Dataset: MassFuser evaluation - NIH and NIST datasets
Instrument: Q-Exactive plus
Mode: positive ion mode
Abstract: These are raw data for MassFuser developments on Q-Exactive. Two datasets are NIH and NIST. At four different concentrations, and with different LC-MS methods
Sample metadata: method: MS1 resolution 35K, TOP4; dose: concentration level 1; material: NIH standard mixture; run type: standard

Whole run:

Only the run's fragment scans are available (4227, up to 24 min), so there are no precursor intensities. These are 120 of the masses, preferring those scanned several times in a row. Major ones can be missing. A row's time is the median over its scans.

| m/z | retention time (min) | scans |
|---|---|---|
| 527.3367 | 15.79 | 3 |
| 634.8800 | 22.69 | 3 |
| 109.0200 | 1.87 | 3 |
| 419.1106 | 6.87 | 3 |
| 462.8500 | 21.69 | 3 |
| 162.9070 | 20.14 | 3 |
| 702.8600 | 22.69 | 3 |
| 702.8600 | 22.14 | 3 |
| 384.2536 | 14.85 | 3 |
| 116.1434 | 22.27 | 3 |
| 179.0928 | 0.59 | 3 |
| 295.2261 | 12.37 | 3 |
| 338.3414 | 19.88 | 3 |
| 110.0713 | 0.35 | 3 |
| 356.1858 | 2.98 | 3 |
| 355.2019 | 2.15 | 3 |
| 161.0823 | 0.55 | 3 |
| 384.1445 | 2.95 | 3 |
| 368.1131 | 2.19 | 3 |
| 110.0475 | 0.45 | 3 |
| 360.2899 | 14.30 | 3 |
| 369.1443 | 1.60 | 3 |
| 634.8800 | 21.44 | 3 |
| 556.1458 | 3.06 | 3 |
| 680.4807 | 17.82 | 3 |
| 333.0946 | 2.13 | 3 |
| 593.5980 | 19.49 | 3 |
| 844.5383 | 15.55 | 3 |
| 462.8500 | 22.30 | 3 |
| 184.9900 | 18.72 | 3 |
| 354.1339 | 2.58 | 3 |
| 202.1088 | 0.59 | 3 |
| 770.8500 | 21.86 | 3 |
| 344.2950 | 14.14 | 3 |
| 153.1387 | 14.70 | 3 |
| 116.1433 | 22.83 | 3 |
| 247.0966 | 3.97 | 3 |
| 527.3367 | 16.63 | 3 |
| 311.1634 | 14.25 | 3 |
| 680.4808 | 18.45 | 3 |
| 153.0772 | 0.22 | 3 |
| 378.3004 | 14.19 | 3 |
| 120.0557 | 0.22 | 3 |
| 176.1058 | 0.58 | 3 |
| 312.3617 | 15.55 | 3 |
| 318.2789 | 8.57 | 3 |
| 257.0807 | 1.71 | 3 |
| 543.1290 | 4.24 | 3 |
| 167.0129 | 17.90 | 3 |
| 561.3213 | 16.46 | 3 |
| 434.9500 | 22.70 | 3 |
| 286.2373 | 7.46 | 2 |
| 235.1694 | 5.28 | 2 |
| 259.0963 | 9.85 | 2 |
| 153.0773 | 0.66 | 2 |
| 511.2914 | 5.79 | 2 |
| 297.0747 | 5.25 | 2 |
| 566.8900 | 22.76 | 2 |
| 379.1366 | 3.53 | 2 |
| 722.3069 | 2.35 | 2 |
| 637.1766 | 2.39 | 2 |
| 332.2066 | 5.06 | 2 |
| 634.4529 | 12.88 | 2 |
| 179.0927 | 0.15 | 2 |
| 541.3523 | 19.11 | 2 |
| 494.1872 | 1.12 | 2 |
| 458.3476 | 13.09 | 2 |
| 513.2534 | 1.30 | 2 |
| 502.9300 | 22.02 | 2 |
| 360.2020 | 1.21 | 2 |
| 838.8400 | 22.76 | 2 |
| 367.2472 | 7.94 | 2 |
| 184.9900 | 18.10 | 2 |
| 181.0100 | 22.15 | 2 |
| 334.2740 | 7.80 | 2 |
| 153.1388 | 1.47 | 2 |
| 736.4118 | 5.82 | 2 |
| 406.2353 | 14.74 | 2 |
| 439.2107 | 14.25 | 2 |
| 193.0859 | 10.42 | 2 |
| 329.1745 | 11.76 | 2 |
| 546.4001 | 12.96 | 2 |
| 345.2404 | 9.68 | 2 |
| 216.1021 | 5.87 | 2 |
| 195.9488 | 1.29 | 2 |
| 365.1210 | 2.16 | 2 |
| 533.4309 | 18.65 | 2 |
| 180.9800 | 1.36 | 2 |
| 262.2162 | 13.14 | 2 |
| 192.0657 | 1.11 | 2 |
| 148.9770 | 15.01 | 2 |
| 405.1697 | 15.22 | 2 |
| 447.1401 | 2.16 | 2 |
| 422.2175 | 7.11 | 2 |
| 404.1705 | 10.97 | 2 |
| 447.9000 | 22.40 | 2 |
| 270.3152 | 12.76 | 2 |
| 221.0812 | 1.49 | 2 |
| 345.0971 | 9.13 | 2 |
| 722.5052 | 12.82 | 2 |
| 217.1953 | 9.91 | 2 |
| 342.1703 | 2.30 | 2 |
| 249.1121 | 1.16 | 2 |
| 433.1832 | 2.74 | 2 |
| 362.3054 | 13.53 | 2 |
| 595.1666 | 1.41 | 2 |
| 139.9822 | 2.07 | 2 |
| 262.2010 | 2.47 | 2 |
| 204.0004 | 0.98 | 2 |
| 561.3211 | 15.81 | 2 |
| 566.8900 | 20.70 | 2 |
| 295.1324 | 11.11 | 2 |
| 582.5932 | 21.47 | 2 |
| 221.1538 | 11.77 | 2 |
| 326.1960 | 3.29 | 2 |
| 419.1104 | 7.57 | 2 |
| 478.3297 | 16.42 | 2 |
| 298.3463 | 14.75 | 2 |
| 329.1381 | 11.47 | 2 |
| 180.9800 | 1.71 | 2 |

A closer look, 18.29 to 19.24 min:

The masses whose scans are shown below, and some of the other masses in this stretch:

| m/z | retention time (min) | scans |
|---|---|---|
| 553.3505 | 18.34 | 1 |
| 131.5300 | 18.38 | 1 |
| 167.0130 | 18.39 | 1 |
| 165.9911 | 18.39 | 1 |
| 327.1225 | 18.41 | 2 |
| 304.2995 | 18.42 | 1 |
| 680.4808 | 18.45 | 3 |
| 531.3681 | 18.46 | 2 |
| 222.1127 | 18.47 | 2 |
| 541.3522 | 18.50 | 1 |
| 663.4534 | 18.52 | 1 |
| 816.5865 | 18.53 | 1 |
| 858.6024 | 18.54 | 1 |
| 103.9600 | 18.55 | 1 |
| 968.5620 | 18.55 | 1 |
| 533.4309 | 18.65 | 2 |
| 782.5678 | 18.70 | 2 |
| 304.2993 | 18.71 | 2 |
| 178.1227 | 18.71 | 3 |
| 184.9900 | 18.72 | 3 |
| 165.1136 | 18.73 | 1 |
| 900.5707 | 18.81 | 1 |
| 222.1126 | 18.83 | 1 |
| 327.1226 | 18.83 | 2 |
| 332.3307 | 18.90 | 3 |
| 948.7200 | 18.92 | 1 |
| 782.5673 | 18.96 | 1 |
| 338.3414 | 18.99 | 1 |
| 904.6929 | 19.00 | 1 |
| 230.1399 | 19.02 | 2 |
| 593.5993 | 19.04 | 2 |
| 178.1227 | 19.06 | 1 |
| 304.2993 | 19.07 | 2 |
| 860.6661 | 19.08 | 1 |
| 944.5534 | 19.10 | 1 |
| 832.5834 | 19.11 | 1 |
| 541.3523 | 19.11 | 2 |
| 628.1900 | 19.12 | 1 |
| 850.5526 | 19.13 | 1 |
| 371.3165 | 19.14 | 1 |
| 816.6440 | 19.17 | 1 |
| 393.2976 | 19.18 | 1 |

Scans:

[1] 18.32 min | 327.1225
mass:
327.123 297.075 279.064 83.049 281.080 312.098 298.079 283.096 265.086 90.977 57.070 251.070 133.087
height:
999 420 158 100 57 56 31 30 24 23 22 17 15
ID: Ion C19H19O5+, likely [M+H]+ of C19H18O5; structure open.
Assigned peaks:
57.070 C4H9+
83.049 C5H7O+
251.070 C16H11O3+ (loss of C3H8O2)
265.086 C17H13O3+ (loss of C2H6O2)
281.080 C17H13O4+ (loss of C2H6O)
283.096 C17H15O4+ (loss of C2H4O)
297.075 C17H13O5+ (loss of C2H6)
327.123 C19H19O5+ precursor

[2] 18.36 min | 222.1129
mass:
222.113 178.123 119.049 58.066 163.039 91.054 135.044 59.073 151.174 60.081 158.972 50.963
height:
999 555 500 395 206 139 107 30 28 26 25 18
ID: Ion formula C12H16NO3+; adduct and structure open.
Ranked candidates for C12H16NO3 [M]+:
C[N+](C)(C)CC(=O)c1ccc(C(=O)O)cc1 (in silico) (9%)
C[N+](C)(C)C(C(=O)O)C(=O)c1ccccc1 (in silico) (7%)
not listed (84%)
Assigned peaks:
58.066 C3H8N+
60.081 C3H10N+
91.054 C7H7+
119.049 C8H7O+
135.044 C8H7O2+ (loss of C4H9NO)
163.039 C9H7O3+ (loss of C3H9N)
178.123 C11H16NO+ (loss of CO2)
222.113 C12H16NO3+ precursor

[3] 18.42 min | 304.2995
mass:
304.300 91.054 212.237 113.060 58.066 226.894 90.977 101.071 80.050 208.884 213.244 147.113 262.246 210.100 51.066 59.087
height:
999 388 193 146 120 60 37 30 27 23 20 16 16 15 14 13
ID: [M]+ of C21H38N: Benzododecinium, CCCCCCCCCCCC[N+](C)(C)Cc1ccccc1, or an isomer much like it.
Assigned peaks:
58.066 C3H8N+
80.050 C5H6N+
91.054 C7H7+
212.237 C14H30N+ (loss of C7H8)
304.300 C21H38N+ precursor

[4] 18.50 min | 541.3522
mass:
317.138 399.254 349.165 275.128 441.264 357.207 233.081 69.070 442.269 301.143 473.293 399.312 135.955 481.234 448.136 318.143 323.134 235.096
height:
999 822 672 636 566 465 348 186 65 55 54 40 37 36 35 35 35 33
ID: Ion C33H49O6+, likely [M+H]+ of C33H48O6; structure open.
Ranked candidates for C33H48O6 [M+H]+:
C=C(C)C(CC=C(C)C)CC1(CC=C(C)C)C(=O)C(C(CCC)CC(=O)OC)=C(O)C2=C1OC(C)C(C)C2=O (10%)
C=C(C)C1CC(CC2(CC=C(C)C)C(=O)C(C(CCC)CC(=O)OC)=C3OC(C)C(C)C(=O)C3=C2O)C1(C)C (in silico) (5%)
not listed (85%)
Assigned peaks:
69.070 C5H9+
233.081 C13H13O4+
275.128 C16H19O4+
301.143 C18H21O4+
317.138 C18H21O5+
349.165 C19H25O6+
357.207 C22H29O4+
399.254 C25H35O4+
441.264 C27H37O5+

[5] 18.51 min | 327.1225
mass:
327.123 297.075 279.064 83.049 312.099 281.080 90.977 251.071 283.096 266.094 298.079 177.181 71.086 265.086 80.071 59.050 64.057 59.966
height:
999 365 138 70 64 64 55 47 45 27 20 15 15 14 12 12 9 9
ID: Ion C19H19O5+, likely [M+H]+ of C19H18O5; structure open.
Assigned peaks:
71.086 C5H11+
83.049 C5H7O+
251.071 C16H11O3+ (loss of C3H8O2)
281.080 C17H13O4+ (loss of C2H6O)
283.096 C17H15O4+ (loss of C2H4O)
297.075 C17H13O5+ (loss of C2H6)
312.099 C18H16O5+•
327.123 C19H19O5+ precursor

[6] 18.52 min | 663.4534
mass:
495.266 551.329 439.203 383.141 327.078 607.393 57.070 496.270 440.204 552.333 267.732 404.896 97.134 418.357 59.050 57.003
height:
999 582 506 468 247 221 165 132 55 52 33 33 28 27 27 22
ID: Level 3: C42H63O4P | [M+H]+ | Tris(2,4-di-tert-butylphenyl)phosphate or isomer | CC(C)(C)c1ccc(OP(=O)(Oc2ccc(C(C)(C)C)cc2C(C)(C)C)Oc2ccc(C(C)(C)C)cc2C(C)(C)C)c(C(C)(C)C)c1.
Assigned peaks:
327.078 C18H16O4P+
383.141 C22H24O4P+
439.203 C26H32O4P+
495.266 C30H40O4P+
551.329 C34H48O4P+
607.393 C38H56O4P+ (loss of C4H8)

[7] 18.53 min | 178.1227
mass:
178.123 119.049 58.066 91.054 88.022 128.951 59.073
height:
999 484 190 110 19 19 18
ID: Ion formula C11H16NO+; adduct and structure open. Class: Benzene and substituted derivatives.
Ranked candidates for C11H16NO [M]+:
(3-formylphenyl)methyl-trimethylazanium, C[N+](C)(C)Cc1cccc(C=O)c1 (18%)
(2-formylphenyl)methyl-trimethylazanium, C[N+](C)(C)Cc1ccccc1C=O (18%)
trimethyl(phenacyl)azanium, C[N+](C)(C)CC(=O)c1ccccc1 (16%)
(4-formylphenyl)methyl-trimethylazanium, C[N+](C)(C)Cc1ccc(C=O)cc1 (4%)
not listed (44%)
Assigned peaks:
58.066 C3H8N+
91.054 C7H7+ (loss of C4H9NO)
119.049 C8H7O+ (loss of C3H9N)
178.123 C11H16NO+ precursor

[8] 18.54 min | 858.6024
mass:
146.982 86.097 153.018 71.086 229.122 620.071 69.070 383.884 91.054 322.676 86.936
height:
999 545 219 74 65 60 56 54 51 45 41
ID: Best ion formula, uncertain: C50H85NO8P+. Some main peaks are unassigned, so the spectrum may be mixed.

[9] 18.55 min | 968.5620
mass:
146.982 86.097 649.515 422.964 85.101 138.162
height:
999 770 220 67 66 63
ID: Small ions: 86.097 C5H12N+, 85.101 C6H13+. No confident formula. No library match.

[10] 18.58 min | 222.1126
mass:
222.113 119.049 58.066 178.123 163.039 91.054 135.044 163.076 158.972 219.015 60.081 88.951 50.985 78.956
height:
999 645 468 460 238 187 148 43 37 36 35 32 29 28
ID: Ion formula C12H16NO3+; adduct and structure open.
Ranked candidates for C12H16NO3 [M]+:
C[N+](C)(C)CC(=O)c1ccc(C(=O)O)cc1 (in silico) (9%)
C[N+](C)(C)C(C(=O)O)C(=O)c1ccccc1 (in silico) (7%)
not listed (84%)
Assigned peaks:
58.066 C3H8N+
60.081 C3H10N+
91.054 C7H7+
119.049 C8H7O+
135.044 C8H7O2+ (loss of C4H9NO)
163.039 C9H7O3+ (loss of C3H9N)
163.076 C10H11O2+ (loss of C2H5NO)
178.123 C11H16NO+ (loss of CO2)
222.113 C12H16NO3+ precursor

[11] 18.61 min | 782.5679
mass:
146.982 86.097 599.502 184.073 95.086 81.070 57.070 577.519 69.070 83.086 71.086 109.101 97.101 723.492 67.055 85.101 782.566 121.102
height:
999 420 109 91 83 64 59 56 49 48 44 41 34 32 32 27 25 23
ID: [M+Na]+ of PC 34:1, C42H82NO8P.
Assigned peaks:
57.070 C4H9+
69.070 C5H9+
71.086 C5H11+
81.070 C6H9+
83.086 C6H11+
86.097 C5H12N+
95.086 C7H11+
109.101 C8H13+
146.982 C2H5NaO4P+
782.566 C42H82NNaO8P+ precursor

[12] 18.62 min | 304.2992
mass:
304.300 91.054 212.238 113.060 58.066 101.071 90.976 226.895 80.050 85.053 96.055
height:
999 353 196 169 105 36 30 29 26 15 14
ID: [M]+ of C21H38N: Benzododecinium, CCCCCCCCCCCC[N+](C)(C)Cc1ccccc1, or an isomer much like it. Class: Benzene and substituted derivatives.
Assigned peaks:
58.066 C3H8N+
80.050 C5H6N+
91.054 C7H7+
212.238 C14H30N+ (loss of C7H8)
304.300 C21H38N+ precursor

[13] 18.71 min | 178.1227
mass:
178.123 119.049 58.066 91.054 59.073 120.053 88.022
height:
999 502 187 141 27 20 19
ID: Ion formula C11H16NO+; adduct and structure open. Class: Benzene and substituted derivatives.
Ranked candidates for C11H16NO [M]+:
(3-formylphenyl)methyl-trimethylazanium, C[N+](C)(C)Cc1cccc(C=O)c1 (34%)
(2-formylphenyl)methyl-trimethylazanium, C[N+](C)(C)Cc1ccccc1C=O (27%)
trimethyl(phenacyl)azanium, C[N+](C)(C)CC(=O)c1ccccc1 (16%)
(4-formylphenyl)methyl-trimethylazanium, C[N+](C)(C)Cc1ccc(C=O)cc1 (4%)
not listed (19%)
Assigned peaks:
58.066 C3H8N+
91.054 C7H7+ (loss of C4H9NO)
119.049 C8H7O+ (loss of C3H9N)
178.123 C11H16NO+ precursor

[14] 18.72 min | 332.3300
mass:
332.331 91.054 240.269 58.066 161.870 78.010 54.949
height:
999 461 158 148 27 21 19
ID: [M]+ of C23H42N: Benzyl-dimethyl-tetradecylammonium, CCCCCCCCCCCCCC[N+](C)(C)Cc1ccccc1, or an isomer much like it.
Assigned peaks:
58.066 C3H8N+
91.054 C7H7+
240.269 C16H34N+ (loss of C7H8)
332.331 C23H42N+ precursor

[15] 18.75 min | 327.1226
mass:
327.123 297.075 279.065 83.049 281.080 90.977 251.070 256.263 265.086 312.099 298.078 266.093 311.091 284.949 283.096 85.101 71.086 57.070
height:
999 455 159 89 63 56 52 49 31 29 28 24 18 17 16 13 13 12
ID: Ion formula C19H19O5+; adduct and structure open.
Assigned peaks:
83.049 C5H7O+
251.070 C16H11O3+ (loss of C3H8O2)
265.086 C17H13O3+ (loss of C2H6O2)
279.065 C17H11O4+
281.080 C17H13O4+ (loss of C2H6O)
297.075 C17H13O5+ (loss of C2H6)
327.123 C19H19O5+ precursor

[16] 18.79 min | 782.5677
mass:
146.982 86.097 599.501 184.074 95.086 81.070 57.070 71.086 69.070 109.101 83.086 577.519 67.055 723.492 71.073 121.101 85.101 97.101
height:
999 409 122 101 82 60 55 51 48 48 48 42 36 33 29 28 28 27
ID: [M+Na]+ of PC 34:1, C42H82NO8P.
Assigned peaks:
57.070 C4H9+
69.070 C5H9+
71.086 C5H11+
81.070 C6H9+
83.086 C6H11+
86.097 C5H12N+
95.086 C7H11+
109.101 C8H13+
146.982 C2H5NaO4P+

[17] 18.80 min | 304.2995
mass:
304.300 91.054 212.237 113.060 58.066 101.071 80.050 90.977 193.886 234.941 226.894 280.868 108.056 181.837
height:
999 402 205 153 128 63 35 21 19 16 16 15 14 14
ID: [M]+ of C21H38N: Benzododecinium, CCCCCCCCCCCC[N+](C)(C)Cc1ccccc1, or an isomer much like it. Class: Benzene and substituted derivatives.
Assigned peaks:
58.066 C3H8N+
80.050 C5H6N+
91.054 C7H7+
212.237 C14H30N+ (loss of C7H8)
304.300 C21H38N+ precursor

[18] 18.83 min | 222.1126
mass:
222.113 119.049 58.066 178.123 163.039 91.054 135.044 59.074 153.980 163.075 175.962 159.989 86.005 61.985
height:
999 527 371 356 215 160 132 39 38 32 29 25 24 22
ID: Ion formula C12H16NO3+; adduct and structure open.
Ranked candidates for C12H16NO3 [M]+:
C[N+](C)(C)CC(=O)c1ccc(C(=O)O)cc1 (in silico) (9%)
C[N+](C)(C)C(C(=O)O)C(=O)c1ccccc1 (in silico) (7%)
not listed (84%)
Assigned peaks:
58.066 C3H8N+
91.054 C7H7+
119.049 C8H7O+
135.044 C8H7O2+ (loss of C4H9NO)
163.039 C9H7O3+ (loss of C3H9N)
163.075 C10H11O2+ (loss of C2H5NO)
178.123 C11H16NO+ (loss of CO2)
222.113 C12H16NO3+ precursor

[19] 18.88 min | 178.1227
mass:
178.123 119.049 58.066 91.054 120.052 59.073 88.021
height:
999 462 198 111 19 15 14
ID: Ion formula C11H16NO+; adduct and structure open.
Ranked candidates for C11H16NO [M]+:
(3-formylphenyl)methyl-trimethylazanium, C[N+](C)(C)Cc1cccc(C=O)c1 (18%)
(2-formylphenyl)methyl-trimethylazanium, C[N+](C)(C)Cc1ccccc1C=O (18%)
trimethyl(phenacyl)azanium, C[N+](C)(C)CC(=O)c1ccccc1 (16%)
(4-formylphenyl)methyl-trimethylazanium, C[N+](C)(C)Cc1ccc(C=O)cc1 (4%)
not listed (44%)
Assigned peaks:
58.066 C3H8N+
91.054 C7H7+ (loss of C4H9NO)
119.049 C8H7O+ (loss of C3H9N)
178.123 C11H16NO+ precursor

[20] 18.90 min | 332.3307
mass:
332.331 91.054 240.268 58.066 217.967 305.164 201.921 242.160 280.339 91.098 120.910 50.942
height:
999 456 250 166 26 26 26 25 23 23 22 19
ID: [M]+ of C23H42N: Benzyl-dimethyl-tetradecylammonium, CCCCCCCCCCCCCC[N+](C)(C)Cc1ccccc1, or an isomer much like it. Class: Benzene and substituted derivatives.
Assigned peaks:
58.066 C3H8N+
91.054 C7H7+
240.268 C16H34N+ (loss of C7H8)
332.331 C23H42N+ precursor

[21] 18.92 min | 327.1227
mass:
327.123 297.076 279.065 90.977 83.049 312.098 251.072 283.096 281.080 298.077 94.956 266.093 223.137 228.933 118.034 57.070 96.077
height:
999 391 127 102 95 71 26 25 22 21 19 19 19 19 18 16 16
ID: Ion formula C19H19O5+; adduct and structure open.
Assigned peaks:
57.070 C4H9+
83.049 C5H7O+
279.065 C17H11O4+
281.080 C17H13O4+ (loss of C2H6O)
283.096 C17H15O4+ (loss of C2H4O)
297.076 C17H13O5+ (loss of C2H6)
312.098 C18H16O5+•
327.123 C19H19O5+ precursor

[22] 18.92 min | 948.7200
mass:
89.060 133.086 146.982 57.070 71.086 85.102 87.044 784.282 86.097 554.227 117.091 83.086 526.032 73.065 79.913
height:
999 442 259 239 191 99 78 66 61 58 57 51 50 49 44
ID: Ion C48H102NO16+, likely [M+NH4]+ of C48H98O16; structure open.
Ranked candidates for C48H98O16 [M+NH4]+:
CCCCCCCCCCCCCCCCCCOCCOCCOCCOCCOCCOCCOCCOCCOCCOCCOCCOCCOCCOCCOCCO (48%)
not listed (52%)
Assigned peaks:
57.070 C4H9+
71.086 C5H11+
73.065 C4H9O+
83.086 C6H11+
85.102 C6H13+
87.044 C4H7O2+
89.060 C4H9O2+
117.091 C6H13O2+
133.086 C6H13O3+

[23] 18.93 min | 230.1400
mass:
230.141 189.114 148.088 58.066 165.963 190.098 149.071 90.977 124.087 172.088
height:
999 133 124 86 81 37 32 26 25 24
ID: Ion formula C12H16N5+; adduct and structure open. Class: Diazines.
Assigned peaks:
58.066 C3H8N+
124.087 C6H10N3+
148.088 C8H10N3+ (loss of C4H6N2)
172.088 C10H10N3+ (loss of C2H6N2)
189.114 C10H13N4+ (loss of C2H3N)
230.141 C12H16N5+ precursor

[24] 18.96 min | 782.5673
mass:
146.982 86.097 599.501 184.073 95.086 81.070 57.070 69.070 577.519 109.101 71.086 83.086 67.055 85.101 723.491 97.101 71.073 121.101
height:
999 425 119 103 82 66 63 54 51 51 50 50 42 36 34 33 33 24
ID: [M+Na]+ of PC 34:1, C42H82NO8P.
Assigned peaks:
57.070 C4H9+
67.055 C5H7+
69.070 C5H9+
71.086 C5H11+
81.070 C6H9+
83.086 C6H11+
86.097 C5H12N+
95.086 C7H11+
109.101 C8H13+
146.982 C2H5NaO4P+

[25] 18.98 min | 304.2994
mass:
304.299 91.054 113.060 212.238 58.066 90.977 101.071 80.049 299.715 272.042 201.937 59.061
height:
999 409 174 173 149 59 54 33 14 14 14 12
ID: [M]+ of C21H38N: Benzododecinium, CCCCCCCCCCCC[N+](C)(C)Cc1ccccc1, or an isomer much like it.
Assigned peaks:
58.066 C3H8N+
80.049 C5H6N+
91.054 C7H7+
212.238 C14H30N+ (loss of C7H8)
304.299 C21H38N+ precursor

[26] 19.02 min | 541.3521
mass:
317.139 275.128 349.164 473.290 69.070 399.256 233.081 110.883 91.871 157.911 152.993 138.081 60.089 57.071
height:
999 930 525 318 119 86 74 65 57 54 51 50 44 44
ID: Ion C33H49O6+, likely [M+H]+ of C33H48O6; structure open.
Ranked candidates for C33H48O6 [M+H]+:
C=C(C)C(CC=C(C)C)CC1(CC=C(C)C)C(=O)C(C(CCC)CC(=O)OC)=C(O)C2=C1OC(C)C(C)C2=O (12%)
C=C(C)C1CC(CC2(CC=C(C)C)C(=O)C(C(CCC)CC(=O)OC)=C3OC(C)C(C)C(=O)C3=C2O)C1(C)C (in silico) (3%)
C=C(C)CCC(CC1(CC=C(C)C)C(=O)C(C(CCC)CC(=O)OC)=C2OC(C)C(C)C(=O)C2=C1O)C(=C)C (in silico) (3%)
not listed (82%)
Assigned peaks:
57.071 C4H9+
69.070 C5H9+
233.081 C13H13O4+
275.128 C16H19O4+
317.139 C18H21O5+
349.164 C19H25O6+
473.290 C28H41O6+ (loss of C5H8)

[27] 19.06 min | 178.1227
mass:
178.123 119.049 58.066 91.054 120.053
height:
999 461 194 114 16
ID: Ion formula C11H16NO+; adduct and structure open. Class: Benzene and substituted derivatives.
Ranked candidates for C11H16NO [M]+:
(3-formylphenyl)methyl-trimethylazanium, C[N+](C)(C)Cc1cccc(C=O)c1 (34%)
(2-formylphenyl)methyl-trimethylazanium, C[N+](C)(C)Cc1ccccc1C=O (27%)
trimethyl(phenacyl)azanium, C[N+](C)(C)CC(=O)c1ccccc1 (16%)
(4-formylphenyl)methyl-trimethylazanium, C[N+](C)(C)Cc1ccc(C=O)cc1 (4%)
not listed (19%)
Assigned peaks:
58.066 C3H8N+
91.054 C7H7+ (loss of C4H9NO)
119.049 C8H7O+ (loss of C3H9N)
178.123 C11H16NO+ precursor

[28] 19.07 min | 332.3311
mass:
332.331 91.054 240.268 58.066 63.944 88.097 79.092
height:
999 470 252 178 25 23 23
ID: Ion formula C23H42N+; adduct and structure open. Class: Benzene and substituted derivatives.
Assigned peaks:
58.066 C3H8N+
91.054 C7H7+
240.268 C16H34N+ (loss of C7H8)
332.331 C23H42N+ precursor

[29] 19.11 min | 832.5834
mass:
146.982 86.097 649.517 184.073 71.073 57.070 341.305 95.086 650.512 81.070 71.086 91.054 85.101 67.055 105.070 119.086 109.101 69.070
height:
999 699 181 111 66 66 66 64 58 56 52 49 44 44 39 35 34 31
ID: Ion C46H84NNaO8P+, likely [M+Na]+ of C46H84NO8P; structure open.
Assigned peaks:
57.070 C4H9+
67.055 C5H7+
71.086 C5H11+
81.070 C6H9+
85.101 C6H13+
86.097 C5H12N+
91.054 C7H7+
95.086 C7H11+
146.982 C2H5NaO4P+
341.305 C21H41O3+

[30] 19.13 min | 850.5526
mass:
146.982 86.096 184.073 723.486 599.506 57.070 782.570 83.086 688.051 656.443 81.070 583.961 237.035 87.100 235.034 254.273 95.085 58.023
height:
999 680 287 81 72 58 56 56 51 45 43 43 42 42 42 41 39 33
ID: Small ions: 86.096 C5H12N+, 83.086 C6H11+, 57.070 C4H9+. No confident formula. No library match.

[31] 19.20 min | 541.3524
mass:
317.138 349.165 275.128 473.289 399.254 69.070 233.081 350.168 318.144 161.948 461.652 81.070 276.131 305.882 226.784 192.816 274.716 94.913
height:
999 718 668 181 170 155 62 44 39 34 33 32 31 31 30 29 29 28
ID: Ion C33H49O6+, likely [M+H]+ of C33H48O6; structure open.
Ranked candidates for C33H48O6 [M+H]+:
C=C(C)C(CC=C(C)C)CC1(CC=C(C)C)C(=O)C(C(CCC)CC(=O)OC)=C(O)C2=C1OC(C)C(C)C2=O (12%)
C=C(C)C1CC(CC2(CC=C(C)C)C(=O)C(C(CCC)CC(=O)OC)=C3OC(C)C(C)C(=O)C3=C2O)C1(C)C (in silico) (3%)
C=C(C)CCC(CC1(CC=C(C)C)C(=O)C(C(CCC)CC(=O)OC)=C2OC(C)C(C)C(=O)C2=C1O)C(=C)C (in silico) (3%)
not listed (82%)
Assigned peaks:
69.070 C5H9+
233.081 C13H13O4+
275.128 C16H19O4+
317.138 C18H21O5+
349.165 C19H25O6+
399.254 C25H35O4+
473.289 C28H41O6+ (loss of C5H8)

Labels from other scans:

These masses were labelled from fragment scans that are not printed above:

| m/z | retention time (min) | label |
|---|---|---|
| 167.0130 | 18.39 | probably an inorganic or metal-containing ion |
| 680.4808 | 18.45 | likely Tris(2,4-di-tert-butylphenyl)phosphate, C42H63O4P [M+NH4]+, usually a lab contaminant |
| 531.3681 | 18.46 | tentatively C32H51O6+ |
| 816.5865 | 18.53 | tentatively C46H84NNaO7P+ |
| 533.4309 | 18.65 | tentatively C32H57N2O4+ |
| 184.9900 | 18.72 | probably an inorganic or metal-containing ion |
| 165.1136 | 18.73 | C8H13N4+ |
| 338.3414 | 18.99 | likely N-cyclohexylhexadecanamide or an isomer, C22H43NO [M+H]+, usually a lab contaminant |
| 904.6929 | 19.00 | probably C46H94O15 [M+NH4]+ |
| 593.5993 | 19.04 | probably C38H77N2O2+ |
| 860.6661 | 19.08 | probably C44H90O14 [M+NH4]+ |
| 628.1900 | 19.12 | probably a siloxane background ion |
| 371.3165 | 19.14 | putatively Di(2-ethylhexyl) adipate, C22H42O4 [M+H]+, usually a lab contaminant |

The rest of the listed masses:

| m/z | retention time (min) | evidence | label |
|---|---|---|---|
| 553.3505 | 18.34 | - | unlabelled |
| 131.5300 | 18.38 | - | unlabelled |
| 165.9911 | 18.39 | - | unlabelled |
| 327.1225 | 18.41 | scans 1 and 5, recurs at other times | probably C19H18O5 [M+H]+ (perhaps background, or a peak's tail) |
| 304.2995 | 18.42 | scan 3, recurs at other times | Benzododecinium or an isomer, C21H38N [M]+, usually a lab contaminant (perhaps background, or a peak's tail) |
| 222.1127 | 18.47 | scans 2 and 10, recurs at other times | C12H16NO3+ (perhaps background, or a peak's tail) |
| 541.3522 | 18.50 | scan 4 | probably C33H48O6 [M+H]+ |
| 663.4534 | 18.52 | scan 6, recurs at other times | tentatively Tris(2,4-di-tert-butylphenyl)phosphate or an isomer, C42H63O4P [M+H]+, usually a lab contaminant (perhaps background, or a peak's tail) |
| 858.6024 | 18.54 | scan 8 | tentatively C50H85NO8P+ (the spectrum may be mixed) |
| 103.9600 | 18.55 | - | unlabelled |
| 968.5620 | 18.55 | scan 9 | unlabelled |
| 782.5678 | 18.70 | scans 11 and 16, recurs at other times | PC 34:1, C42H82NO8P [M+Na]+ (perhaps background, or a peak's tail) |
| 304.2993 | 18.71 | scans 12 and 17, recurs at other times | Benzododecinium or an isomer, C21H38N [M]+, usually a lab contaminant (perhaps background, or a peak's tail) |
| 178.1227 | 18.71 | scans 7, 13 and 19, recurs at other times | C11H16NO+ (perhaps background, or a peak's tail) |
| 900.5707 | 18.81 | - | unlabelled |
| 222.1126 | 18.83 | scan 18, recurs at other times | C12H16NO3+ (perhaps background, or a peak's tail) |
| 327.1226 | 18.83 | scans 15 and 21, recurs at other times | C19H19O5+ (perhaps background, or a peak's tail) |
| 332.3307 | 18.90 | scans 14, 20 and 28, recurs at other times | Benzyl-dimethyl-tetradecylammonium or an isomer, C23H42N [M]+, usually a lab contaminant (perhaps background, or a peak's tail) |
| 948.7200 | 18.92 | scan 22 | probably C48H98O16 [M+NH4]+ |
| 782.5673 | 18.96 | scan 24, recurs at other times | PC 34:1, C42H82NO8P [M+Na]+ (perhaps background, or a peak's tail) |
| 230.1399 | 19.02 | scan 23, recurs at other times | C12H16N5+ (perhaps background, or a peak's tail) |
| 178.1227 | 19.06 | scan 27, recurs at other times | C11H16NO+ (perhaps background, or a peak's tail) |
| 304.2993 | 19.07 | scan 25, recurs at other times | Benzododecinium or an isomer, C21H38N [M]+, usually a lab contaminant (perhaps background, or a peak's tail) |
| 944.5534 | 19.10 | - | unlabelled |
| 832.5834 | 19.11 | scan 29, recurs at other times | probably C46H84NO8P [M+Na]+ (perhaps background, or a peak's tail) |
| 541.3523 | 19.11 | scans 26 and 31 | probably C33H48O6 [M+H]+ |
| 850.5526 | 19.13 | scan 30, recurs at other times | unlabelled (perhaps background, or a peak's tail) |
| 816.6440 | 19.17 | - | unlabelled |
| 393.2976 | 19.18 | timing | probably [M+Na]+ of the molecule that gives 371.3165 (putatively Di(2-ethylhexyl) adipate), usually a lab contaminant |

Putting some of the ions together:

- At 19.14 min, 2 masses probably come from one molecule, putatively Di(2-ethylhexyl) adipate (C22H42O4), usually a lab contaminant: 371.3165 [M+H]+ and 393.2976 [M+Na]+.